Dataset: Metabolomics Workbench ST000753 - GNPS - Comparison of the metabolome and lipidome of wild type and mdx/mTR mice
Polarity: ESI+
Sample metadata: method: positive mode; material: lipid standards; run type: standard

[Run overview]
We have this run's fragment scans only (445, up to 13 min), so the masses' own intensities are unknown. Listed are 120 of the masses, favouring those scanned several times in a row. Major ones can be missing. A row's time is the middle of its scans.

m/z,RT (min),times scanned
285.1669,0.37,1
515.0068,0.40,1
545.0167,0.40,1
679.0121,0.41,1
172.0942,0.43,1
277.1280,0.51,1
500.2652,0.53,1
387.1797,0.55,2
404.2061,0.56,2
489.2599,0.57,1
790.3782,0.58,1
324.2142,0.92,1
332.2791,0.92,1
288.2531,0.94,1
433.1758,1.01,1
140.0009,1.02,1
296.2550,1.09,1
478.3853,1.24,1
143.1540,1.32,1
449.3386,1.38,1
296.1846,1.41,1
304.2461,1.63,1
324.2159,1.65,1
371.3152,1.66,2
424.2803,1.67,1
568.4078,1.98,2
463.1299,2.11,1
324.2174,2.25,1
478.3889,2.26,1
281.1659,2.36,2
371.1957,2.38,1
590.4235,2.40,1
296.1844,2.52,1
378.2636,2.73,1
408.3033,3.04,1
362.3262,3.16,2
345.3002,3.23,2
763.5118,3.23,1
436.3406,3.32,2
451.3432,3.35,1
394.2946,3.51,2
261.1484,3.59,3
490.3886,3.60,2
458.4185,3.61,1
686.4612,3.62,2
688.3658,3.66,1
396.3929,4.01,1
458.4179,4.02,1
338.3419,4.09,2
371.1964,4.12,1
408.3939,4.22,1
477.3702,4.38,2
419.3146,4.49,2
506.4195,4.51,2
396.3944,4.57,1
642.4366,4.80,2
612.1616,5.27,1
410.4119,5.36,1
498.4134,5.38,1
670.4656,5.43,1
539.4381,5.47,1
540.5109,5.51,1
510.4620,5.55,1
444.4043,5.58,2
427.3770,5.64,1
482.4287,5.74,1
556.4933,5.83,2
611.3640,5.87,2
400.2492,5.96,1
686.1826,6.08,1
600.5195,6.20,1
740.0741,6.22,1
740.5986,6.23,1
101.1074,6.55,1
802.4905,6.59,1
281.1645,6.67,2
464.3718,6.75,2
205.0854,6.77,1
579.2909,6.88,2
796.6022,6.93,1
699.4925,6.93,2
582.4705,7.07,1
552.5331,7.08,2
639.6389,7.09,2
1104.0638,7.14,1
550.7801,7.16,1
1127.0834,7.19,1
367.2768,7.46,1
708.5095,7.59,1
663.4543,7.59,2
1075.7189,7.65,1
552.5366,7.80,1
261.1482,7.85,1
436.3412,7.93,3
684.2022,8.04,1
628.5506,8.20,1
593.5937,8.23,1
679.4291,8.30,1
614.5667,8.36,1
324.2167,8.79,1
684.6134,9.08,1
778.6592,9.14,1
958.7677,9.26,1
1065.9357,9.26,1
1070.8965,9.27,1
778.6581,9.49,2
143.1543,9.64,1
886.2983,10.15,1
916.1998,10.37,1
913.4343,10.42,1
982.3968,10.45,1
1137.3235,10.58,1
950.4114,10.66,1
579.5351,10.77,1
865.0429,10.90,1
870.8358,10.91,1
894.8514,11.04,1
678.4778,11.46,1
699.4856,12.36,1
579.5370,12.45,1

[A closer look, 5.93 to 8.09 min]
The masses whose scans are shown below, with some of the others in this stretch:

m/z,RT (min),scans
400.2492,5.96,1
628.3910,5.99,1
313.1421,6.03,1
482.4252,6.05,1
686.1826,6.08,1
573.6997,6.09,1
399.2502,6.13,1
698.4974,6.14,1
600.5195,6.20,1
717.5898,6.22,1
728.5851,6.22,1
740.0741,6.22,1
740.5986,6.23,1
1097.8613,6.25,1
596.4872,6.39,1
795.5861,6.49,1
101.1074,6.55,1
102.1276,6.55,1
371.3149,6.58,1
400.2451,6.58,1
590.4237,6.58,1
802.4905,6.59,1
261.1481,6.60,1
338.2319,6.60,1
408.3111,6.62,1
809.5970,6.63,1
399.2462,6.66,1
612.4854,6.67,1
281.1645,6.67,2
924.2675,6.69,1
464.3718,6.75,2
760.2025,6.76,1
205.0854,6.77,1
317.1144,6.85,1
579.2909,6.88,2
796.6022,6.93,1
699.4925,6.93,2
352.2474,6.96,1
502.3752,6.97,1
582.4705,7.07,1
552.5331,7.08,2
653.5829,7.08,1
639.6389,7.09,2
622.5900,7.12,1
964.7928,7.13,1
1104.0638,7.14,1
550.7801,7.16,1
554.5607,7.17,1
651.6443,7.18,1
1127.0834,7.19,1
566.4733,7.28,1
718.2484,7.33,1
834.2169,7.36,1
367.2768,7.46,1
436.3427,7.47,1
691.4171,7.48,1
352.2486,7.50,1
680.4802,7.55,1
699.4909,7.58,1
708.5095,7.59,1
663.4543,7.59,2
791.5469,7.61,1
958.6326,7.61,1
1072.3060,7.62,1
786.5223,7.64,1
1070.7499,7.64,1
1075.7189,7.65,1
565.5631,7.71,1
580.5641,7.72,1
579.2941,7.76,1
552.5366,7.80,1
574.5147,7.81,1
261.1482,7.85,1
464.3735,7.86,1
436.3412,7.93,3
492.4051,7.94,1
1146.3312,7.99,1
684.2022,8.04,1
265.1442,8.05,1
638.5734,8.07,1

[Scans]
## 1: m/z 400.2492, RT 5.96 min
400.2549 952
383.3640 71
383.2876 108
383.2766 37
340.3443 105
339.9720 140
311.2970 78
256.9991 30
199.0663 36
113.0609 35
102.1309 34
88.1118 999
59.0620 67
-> Low-mass fragments fit 88.1118 C5H14N+, 59.0620 C2H7N2+. Tentative formulas, best first: C24H34NO4+ 0.09. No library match.

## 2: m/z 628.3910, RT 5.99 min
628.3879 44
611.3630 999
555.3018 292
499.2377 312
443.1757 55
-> Neutral losses: NH3 to 611.3630. Tentative formulas, best first: C29H58NO13+ 0.33; C42H50N3O2+ 0.11. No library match.

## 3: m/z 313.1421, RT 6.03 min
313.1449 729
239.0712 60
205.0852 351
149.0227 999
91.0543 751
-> Likely Benzyl butyl phthalate, CCCCOC(=O)c1ccccc1C(=O)OCc1ccccc1 or a close isomer (C19H20O4, [M+H]+). Likely class: Benzene and substituted derivatives.
Peak assignments:
  91.0543 = C7H7+
  149.0227 = C8H5O3+
  205.0852 = C12H13O3+
  239.0712 = C15H11O3+ (C4H10O lost)
  313.1449 = precursor
Candidates for C19H20O4 [M+H]+, with the chance of each:
  0.45 Benzyl butyl phthalate, CCCCOC(=O)c1ccccc1C(=O)OCc1ccccc1
  0.55 other

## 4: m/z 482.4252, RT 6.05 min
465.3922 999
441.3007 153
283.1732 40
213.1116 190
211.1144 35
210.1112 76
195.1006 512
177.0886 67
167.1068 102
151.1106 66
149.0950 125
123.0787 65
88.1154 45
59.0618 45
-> Tentative formulas, best first: C29H56NO4+ 0.19. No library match.

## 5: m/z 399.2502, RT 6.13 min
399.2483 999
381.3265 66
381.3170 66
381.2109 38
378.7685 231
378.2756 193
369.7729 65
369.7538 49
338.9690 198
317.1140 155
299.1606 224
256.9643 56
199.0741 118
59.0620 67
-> Ion formula probably C18H40O7P+.

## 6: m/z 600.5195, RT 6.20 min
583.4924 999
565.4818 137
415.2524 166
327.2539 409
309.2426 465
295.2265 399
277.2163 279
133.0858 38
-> Likely formula C35H66O6 ([M+NH4]+, ion C35H70NO6+).
Peak assignments:
  277.2163 = C18H29O2+
  295.2265 = C18H31O3+
  309.2426 = C19H33O3+
  327.2539 = C19H35O4+
  565.4818 = C35H65O5+ (H2O + NH3 lost)
  583.4924 = C35H67O6+ (NH3 lost)

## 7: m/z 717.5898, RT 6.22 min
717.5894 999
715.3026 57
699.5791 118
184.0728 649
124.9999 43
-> [M+H]+ of SM 35:1;O2, C40H81N2O6P (rule-based lipid annotation).
Peak assignments:
  124.9999 = C2H6O4P+
  184.0728 = C5H15NO4P+
  699.5791 = C40H80N2O5P+ (H2O lost)
  717.5894 = precursor

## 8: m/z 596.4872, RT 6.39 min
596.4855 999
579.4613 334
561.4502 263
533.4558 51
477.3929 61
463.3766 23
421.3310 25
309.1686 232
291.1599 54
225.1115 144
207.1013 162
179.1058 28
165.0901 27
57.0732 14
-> Ion formula probably C35H66NO6+.
Peak assignments:
  165.0901 = C10H13O2+
  179.1058 = C11H15O2+
  207.1013 = C12H15O3+
  225.1115 = C12H17O4+
  291.1599 = C17H23O4+
  309.1686 = C17H25O5+
  421.3310 = C26H45O4+
  463.3766 = C29H51O4+
  477.3929 = C30H53O4+
  533.4558 = C34H61O4+ (CH5NO2 lost)
  561.4502 = C35H61O5+ (H2O + NH3 lost)
  579.4613 = C35H63O6+ (NH3 lost)
  596.4855 = precursor

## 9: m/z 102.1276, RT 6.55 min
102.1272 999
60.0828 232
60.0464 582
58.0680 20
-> Ion formula probably C6H16N+.

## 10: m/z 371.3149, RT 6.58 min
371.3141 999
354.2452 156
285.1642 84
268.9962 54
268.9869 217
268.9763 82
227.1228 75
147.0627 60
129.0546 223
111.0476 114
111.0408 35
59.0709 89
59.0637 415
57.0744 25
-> Ion formula probably C22H43O4+. This spectrum alone may not be enough to confirm it.

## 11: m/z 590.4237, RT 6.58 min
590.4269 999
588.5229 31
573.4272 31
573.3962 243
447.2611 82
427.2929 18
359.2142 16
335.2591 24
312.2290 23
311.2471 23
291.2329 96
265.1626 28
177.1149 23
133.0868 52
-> [M+NH4]+ of C31H56O9; a weak lead is CCCCCCCCCc1ccc(OCCOCCOCCOCCOCCOCCOCCOCCO)cc1 or something close to it.
Peak assignments:
  265.1626 = C12H25O6+
  291.2329 = C19H31O2+
  447.2611 = C22H39O9+
  573.3962 = C31H57O9+ (NH3 lost)
  590.4269 = precursor
Candidates for C31H56O9 [M+NH4]+, with the chance of each:
  0.24 CCCCCCCCCc1ccc(OCCOCCOCCOCCOCCOCCOCCOCCO)cc1
  0.11 CCCCCCC(C)(C)c1ccc(OCCOCCOCCOCCOCCOCCOCCOCCO)cc1
  0.04 CCCCC(CCCC)c1ccc(OCCOCCOCCOCCOCCOCCOCCOCCO)cc1
  0.04 CCC(C)CCC(CC)c1ccc(OCCOCCOCCOCCOCCOCCOCCOCCO)cc1
  0.57 other

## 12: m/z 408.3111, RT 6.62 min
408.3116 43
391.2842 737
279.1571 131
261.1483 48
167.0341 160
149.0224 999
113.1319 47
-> Likely formula C24H38O4 ([M+NH4]+, ion C24H42NO4+). Likely class: Benzene and substituted derivatives.
Peak assignments:
  113.1319 = C8H17+
  149.0224 = C8H5O3+
  167.0341 = C8H7O4+
  279.1571 = C16H23O4+
  391.2842 = C24H39O4+ (NH3 lost)
  408.3116 = precursor

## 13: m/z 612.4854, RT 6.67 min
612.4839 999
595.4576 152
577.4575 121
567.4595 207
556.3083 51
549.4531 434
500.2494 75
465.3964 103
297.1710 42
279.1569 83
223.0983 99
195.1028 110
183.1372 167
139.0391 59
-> Neutral losses: NH3 to 595.4576, CH3NO to 567.4595. Tentative formulas, best first: C35H66NO7+ 0.62. Top candidate: [M+NH4]+ of C35H62O7. Under C35H66NO7+: fragments: 595.4576 C35H63O7+, 567.4595 C34H63O6+, 549.4531 C34H61O5+, 297.1710 C16H25O5+, 279.1569 C16H23O4+, 195.1028 C11H15O3+, 183.1372 C11H19O2+, 139.0391 C7H7O3+. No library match.

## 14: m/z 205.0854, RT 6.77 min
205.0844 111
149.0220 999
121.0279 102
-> Likely Monobutyl phthalate, CCCCOC(=O)c1ccccc1C(=O)O or a close isomer (C12H14O4, [M+H-H2O]+). Likely class: Benzene and substituted derivatives.
Peak assignments:
  121.0279 = C7H5O2+ (C5H8O lost)
  149.0220 = C8H5O3+ (C4H8 lost)
  205.0844 = precursor
Candidates for C12H14O4 [M+H-H2O]+, with the chance of each:
  0.39 Monobutyl phthalate, CCCCOC(=O)c1ccccc1C(=O)O
  0.61 other

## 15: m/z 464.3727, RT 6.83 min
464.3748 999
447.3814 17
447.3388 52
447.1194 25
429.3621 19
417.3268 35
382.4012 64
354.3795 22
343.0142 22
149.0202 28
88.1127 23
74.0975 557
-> Ion formula probably C28H50NO4+. Likely class: Steroids and steroid derivatives.
Peak assignments:
  74.0975 = C4H12N+
  88.1127 = C5H14N+
  464.3748 = precursor

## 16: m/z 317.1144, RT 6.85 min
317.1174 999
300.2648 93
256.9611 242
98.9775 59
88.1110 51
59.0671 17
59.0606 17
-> Low-mass fragments fit 88.1110 C5H14N+, 59.0606 C2H7N2+. No confident formula. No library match.

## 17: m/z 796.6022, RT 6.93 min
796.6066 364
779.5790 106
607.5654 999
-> PG 36:0, C42H83O10P, [M+NH4]+; phosphatidylglycerol (or its isomer BMP) by its class-specific fragments. Only the total of carbons and double bonds is known.
Peak assignments:
  607.5654 = C39H75O4+
  779.5790 = C42H84O10P+ (NH3 lost)
  796.6066 = precursor

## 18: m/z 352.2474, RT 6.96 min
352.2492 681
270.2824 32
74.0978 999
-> Composition C20H34NO4+; not identified further.
Peak assignments:
  74.0978 = C4H12N+
  352.2492 = precursor

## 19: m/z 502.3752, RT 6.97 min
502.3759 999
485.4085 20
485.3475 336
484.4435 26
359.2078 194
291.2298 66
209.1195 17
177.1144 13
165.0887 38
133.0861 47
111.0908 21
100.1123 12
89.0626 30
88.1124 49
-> Likely formula C27H48O7 ([M+NH4]+, ion C27H52NO7+). Likely class: Benzene and substituted derivatives.
Peak assignments:
  359.2078 = C18H31O7+
  485.3475 = C27H49O7+ (NH3 lost)
  502.3759 = precursor
Candidates for C27H48O7 [M+NH4]+, with the chance of each:
  0.13 CCCCCCC(C)(C)c1ccc(OCCOCCOCCOCCOCCOCCO)cc1
  0.12 CCCCCCCCCc1ccc(OCCOCCOCCOCCOCCOCCO)cc1
  0.75 other

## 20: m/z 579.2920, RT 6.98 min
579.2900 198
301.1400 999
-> Ion formula probably C32H44NaO8+.

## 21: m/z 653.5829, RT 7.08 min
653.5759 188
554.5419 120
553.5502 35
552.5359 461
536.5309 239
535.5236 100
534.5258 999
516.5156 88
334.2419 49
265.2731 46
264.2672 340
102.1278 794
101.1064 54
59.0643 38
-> Ion formula probably C39H77N2O5+.
Peak assignments:
  101.1064 = C5H13N2+
  102.1278 = C6H16N+
  264.2672 = C18H34N+
  516.5156 = C35H66NO+
  534.5258 = C35H68NO2+
  535.5236 = C34H67N2O2+
  552.5359 = C35H70NO3+
  653.5759 = precursor
Candidates for C39H73NO5 [M+NH4]+, with the chance of each:
  0.15 CCCCCCCCCCCCCC=CC(O)C(COC(=O)CCC(C)=O)NC(=O)CCCCCCCCCCCCCCC
  0.85 other

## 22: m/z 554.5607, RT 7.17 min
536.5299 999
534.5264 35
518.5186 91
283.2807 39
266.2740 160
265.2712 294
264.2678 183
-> Ion formula probably C34H72N3O2+. Another ion of the same compound would help confirm this.
Peak assignments:
  264.2678 = C18H34N+

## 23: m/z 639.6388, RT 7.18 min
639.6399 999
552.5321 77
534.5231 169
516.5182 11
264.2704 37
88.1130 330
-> Low-mass fragments fit 88.1130 C5H14N+. Tentative formulas, best first: C40H83N2O3+ 0.40. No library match.

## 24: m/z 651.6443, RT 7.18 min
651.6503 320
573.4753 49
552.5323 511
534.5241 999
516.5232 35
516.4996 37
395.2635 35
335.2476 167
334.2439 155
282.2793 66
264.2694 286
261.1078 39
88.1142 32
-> Probably Cer 41:2;O2, C41H79NO3, as [M+NH4]+.
Peak assignments:
  264.2694 = C18H34N+
  282.2793 = C18H36NO+
  534.5241 = C35H68NO2+
  552.5323 = C35H70NO3+ (C6H13N lost)

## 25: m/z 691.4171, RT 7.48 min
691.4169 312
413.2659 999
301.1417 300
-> Ion formula probably C40H60NaO8+. This scan alone may not settle the call.

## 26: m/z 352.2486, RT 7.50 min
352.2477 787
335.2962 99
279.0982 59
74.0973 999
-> Composition C20H34NO4+; not identified further.
Peak assignments:
  74.0973 = C4H12N+
  352.2477 = precursor

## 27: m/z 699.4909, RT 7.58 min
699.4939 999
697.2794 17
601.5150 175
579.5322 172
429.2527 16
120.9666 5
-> Likely formula C37H73O8P ([M+Na]+, ion C37H73NaO8P+). Likely class: Glycerophospholipids.
Peak assignments:
  579.5322 = C35H72NaO4+
  601.5150 = C37H70NaO4+ (H3PO4 lost)
  699.4939 = precursor

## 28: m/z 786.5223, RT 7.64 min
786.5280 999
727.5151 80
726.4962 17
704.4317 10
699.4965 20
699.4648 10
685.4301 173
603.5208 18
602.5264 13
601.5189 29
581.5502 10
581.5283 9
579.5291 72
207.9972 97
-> Likely formula C40H78NO10P ([M+Na]+, ion C40H78NNaO10P+). Likely class: Glycerophospholipids.
Peak assignments:
  207.9972 = C3H8NNaO6P+
  581.5283 = C38H70NaO2+
  581.5502 = C37H73O4+
  602.5264 = C35H73NO4P+
  726.4962 = C38H74NNaO8P+ (C2H4O2 lost)
  786.5280 = precursor

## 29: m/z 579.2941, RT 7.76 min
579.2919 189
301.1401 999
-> Composition C32H44NaO8+; not identified further. This scan alone may not settle the call.

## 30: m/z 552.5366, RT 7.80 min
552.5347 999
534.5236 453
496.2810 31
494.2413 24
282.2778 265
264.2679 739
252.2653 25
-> Level 3: Cer 18:1;O2/17:0 | C35H69NO3 | [M+H]+.
Peak assignments:
  264.2679 = C18H34N+
  282.2778 = C18H36NO+
  534.5236 = C35H68NO2+ (H2O lost)
  552.5347 = precursor

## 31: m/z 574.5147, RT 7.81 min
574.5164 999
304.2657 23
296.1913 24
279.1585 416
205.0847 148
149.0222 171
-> Appears at about the same time as scan 30, and together they fit one molecule, C35H69NO3, as [M+H]+ there and [M+Na]+ here. The ion is then C35H69NNaO3+.

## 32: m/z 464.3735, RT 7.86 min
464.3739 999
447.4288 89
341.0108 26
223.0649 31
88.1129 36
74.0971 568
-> Ion formula probably C28H50NO4+. Likely class: Steroids and steroid derivatives. This scan alone may not settle the call.
Peak assignments:
  74.0971 = C4H12N+
  88.1129 = C5H14N+
  464.3739 = precursor

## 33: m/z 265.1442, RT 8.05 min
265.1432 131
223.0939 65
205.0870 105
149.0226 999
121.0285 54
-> [M+H]+ of C15H20O4; a weak lead is CCCCOC(=O)c1ccccc1C(=O)OCCC or something close to it. Likely class: Benzene and substituted derivatives.
Peak assignments:
  121.0285 = C7H5O2+
  149.0226 = C8H5O3+
  205.0870 = C12H13O3+ (C3H8O lost)
  223.0939 = C12H15O4+ (C3H6 lost)
  265.1432 = precursor
Candidates for C15H20O4 [M+H]+, with the chance of each:
  0.26 CCCCOC(=O)c1ccccc1C(=O)OCCC
  0.74 other

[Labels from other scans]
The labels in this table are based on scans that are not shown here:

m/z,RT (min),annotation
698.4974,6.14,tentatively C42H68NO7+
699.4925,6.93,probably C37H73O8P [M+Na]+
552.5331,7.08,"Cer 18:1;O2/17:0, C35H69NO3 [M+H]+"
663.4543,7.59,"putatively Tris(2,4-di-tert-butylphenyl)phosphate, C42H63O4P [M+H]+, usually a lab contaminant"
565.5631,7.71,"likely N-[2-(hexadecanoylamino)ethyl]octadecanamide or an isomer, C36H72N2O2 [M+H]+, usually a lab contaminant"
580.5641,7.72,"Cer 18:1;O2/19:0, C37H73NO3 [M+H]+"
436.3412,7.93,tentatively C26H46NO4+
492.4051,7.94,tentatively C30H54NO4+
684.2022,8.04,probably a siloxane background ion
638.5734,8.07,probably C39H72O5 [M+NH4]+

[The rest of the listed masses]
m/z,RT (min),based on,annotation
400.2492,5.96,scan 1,unlabelled
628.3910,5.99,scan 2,unlabelled
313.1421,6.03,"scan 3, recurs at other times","likely Benzyl butyl phthalate or an isomer, C19H20O4 [M+H]+, usually a lab contaminant (perhaps background, or a peak's tail)"
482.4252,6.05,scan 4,unlabelled
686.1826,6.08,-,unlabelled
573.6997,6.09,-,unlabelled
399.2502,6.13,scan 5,tentatively C18H40O7P+
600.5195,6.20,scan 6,probably C35H66O6 [M+NH4]+
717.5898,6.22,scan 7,"SM 35:1;O2, C40H81N2O6P [M+H]+"
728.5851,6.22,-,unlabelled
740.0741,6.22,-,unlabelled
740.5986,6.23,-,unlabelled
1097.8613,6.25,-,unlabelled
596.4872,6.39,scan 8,tentatively C35H66NO6+
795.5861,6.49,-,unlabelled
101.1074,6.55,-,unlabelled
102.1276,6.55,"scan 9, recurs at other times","tentatively C6H16N+ (perhaps background, or a peak's tail)"
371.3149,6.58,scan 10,tentatively C22H43O4+
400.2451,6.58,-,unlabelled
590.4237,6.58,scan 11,"tentatively CCCCCCCCCc1ccc(OCCOCCOCCOCCOCCOCCOCCOCCO)cc1 or an isomer, C31H56O9 [M+NH4]+, usually a lab contaminant"
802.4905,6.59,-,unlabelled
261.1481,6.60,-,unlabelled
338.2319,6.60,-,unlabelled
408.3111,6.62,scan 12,probably C24H38O4 [M+NH4]+
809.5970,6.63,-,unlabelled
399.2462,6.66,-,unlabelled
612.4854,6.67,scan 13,unlabelled
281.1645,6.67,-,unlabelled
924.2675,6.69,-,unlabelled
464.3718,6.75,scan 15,tentatively C28H50NO4+
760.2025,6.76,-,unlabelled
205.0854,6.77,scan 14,"likely Monobutyl phthalate or an isomer, C12H14O4 [M+H-H2O]+, usually a lab contaminant"
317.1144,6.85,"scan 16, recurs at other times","unlabelled (perhaps background, or a peak's tail)"
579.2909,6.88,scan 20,tentatively C32H44NaO8+
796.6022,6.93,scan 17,"PG 36:0 or its isomer BMP, C42H83O10P [M+NH4]+"
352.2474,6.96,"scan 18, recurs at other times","C20H34NO4+ (perhaps background, or a peak's tail)"
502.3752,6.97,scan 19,probably C27H48O7 [M+NH4]+
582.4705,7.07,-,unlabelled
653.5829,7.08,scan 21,tentatively C39H77N2O5+
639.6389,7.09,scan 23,unlabelled
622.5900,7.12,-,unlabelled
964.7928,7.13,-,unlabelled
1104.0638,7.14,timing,probably [2M+H]+ of the molecule that gives 552.5331 (Cer 18:1;O2/17:0)
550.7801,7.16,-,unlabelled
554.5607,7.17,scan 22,tentatively C34H72N3O2+
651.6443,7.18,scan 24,"likely Cer 41:2;O2, C41H79NO3 [M+NH4]+"
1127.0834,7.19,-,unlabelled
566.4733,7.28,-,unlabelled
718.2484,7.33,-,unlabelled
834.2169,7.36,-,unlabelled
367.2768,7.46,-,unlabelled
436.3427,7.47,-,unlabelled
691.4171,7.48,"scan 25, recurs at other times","tentatively C40H60NaO8+ (perhaps background, or a peak's tail)"
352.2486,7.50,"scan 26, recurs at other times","C20H34NO4+ (perhaps background, or a peak's tail)"
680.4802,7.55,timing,"probably [M+NH4]+ of the molecule that gives 663.4543 (putatively Tris(2,4-di-tert-butylphenyl)phosphate), usually a lab contaminant"
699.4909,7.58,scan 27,probably C37H73O8P [M+Na]+
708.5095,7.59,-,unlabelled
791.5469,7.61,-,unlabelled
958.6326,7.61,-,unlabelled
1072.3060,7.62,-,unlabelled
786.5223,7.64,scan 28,probably C40H78NO10P [M+Na]+
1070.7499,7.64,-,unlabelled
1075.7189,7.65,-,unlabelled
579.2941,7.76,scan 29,probably C32H44NaO8+
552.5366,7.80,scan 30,"Cer 18:1;O2/17:0, C35H69NO3 [M+H]+"
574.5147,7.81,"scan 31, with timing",probably [M+Na]+ of the molecule that gives 552.5366 (Cer 18:1;O2/17:0)
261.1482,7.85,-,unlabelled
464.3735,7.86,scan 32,tentatively C28H50NO4+
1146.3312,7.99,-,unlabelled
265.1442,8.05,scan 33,"tentatively CCCCOC(=O)c1ccccc1C(=O)OCCC or an isomer, C15H20O4 [M+H]+, usually a lab contaminant"

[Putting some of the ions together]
- At 7.08 min, 2 masses probably come from one molecule, Cer 18:1;O2/17:0 (C35H69NO3): 552.5331 [M+H]+ and 1104.0638 [2M+H]+.
- At 7.59 min, 2 masses probably come from one molecule, putatively Tris(2,4-di-tert-butylphenyl)phosphate (C42H63O4P), usually a lab contaminant: 663.4543 [M+H]+ and 680.4802 [M+NH4]+.
- At 7.80 min, 2 masses probably come from one molecule, Cer 18:1;O2/17:0 (C35H69NO3): 552.5366 [M+H]+ and 574.5147 [M+Na]+.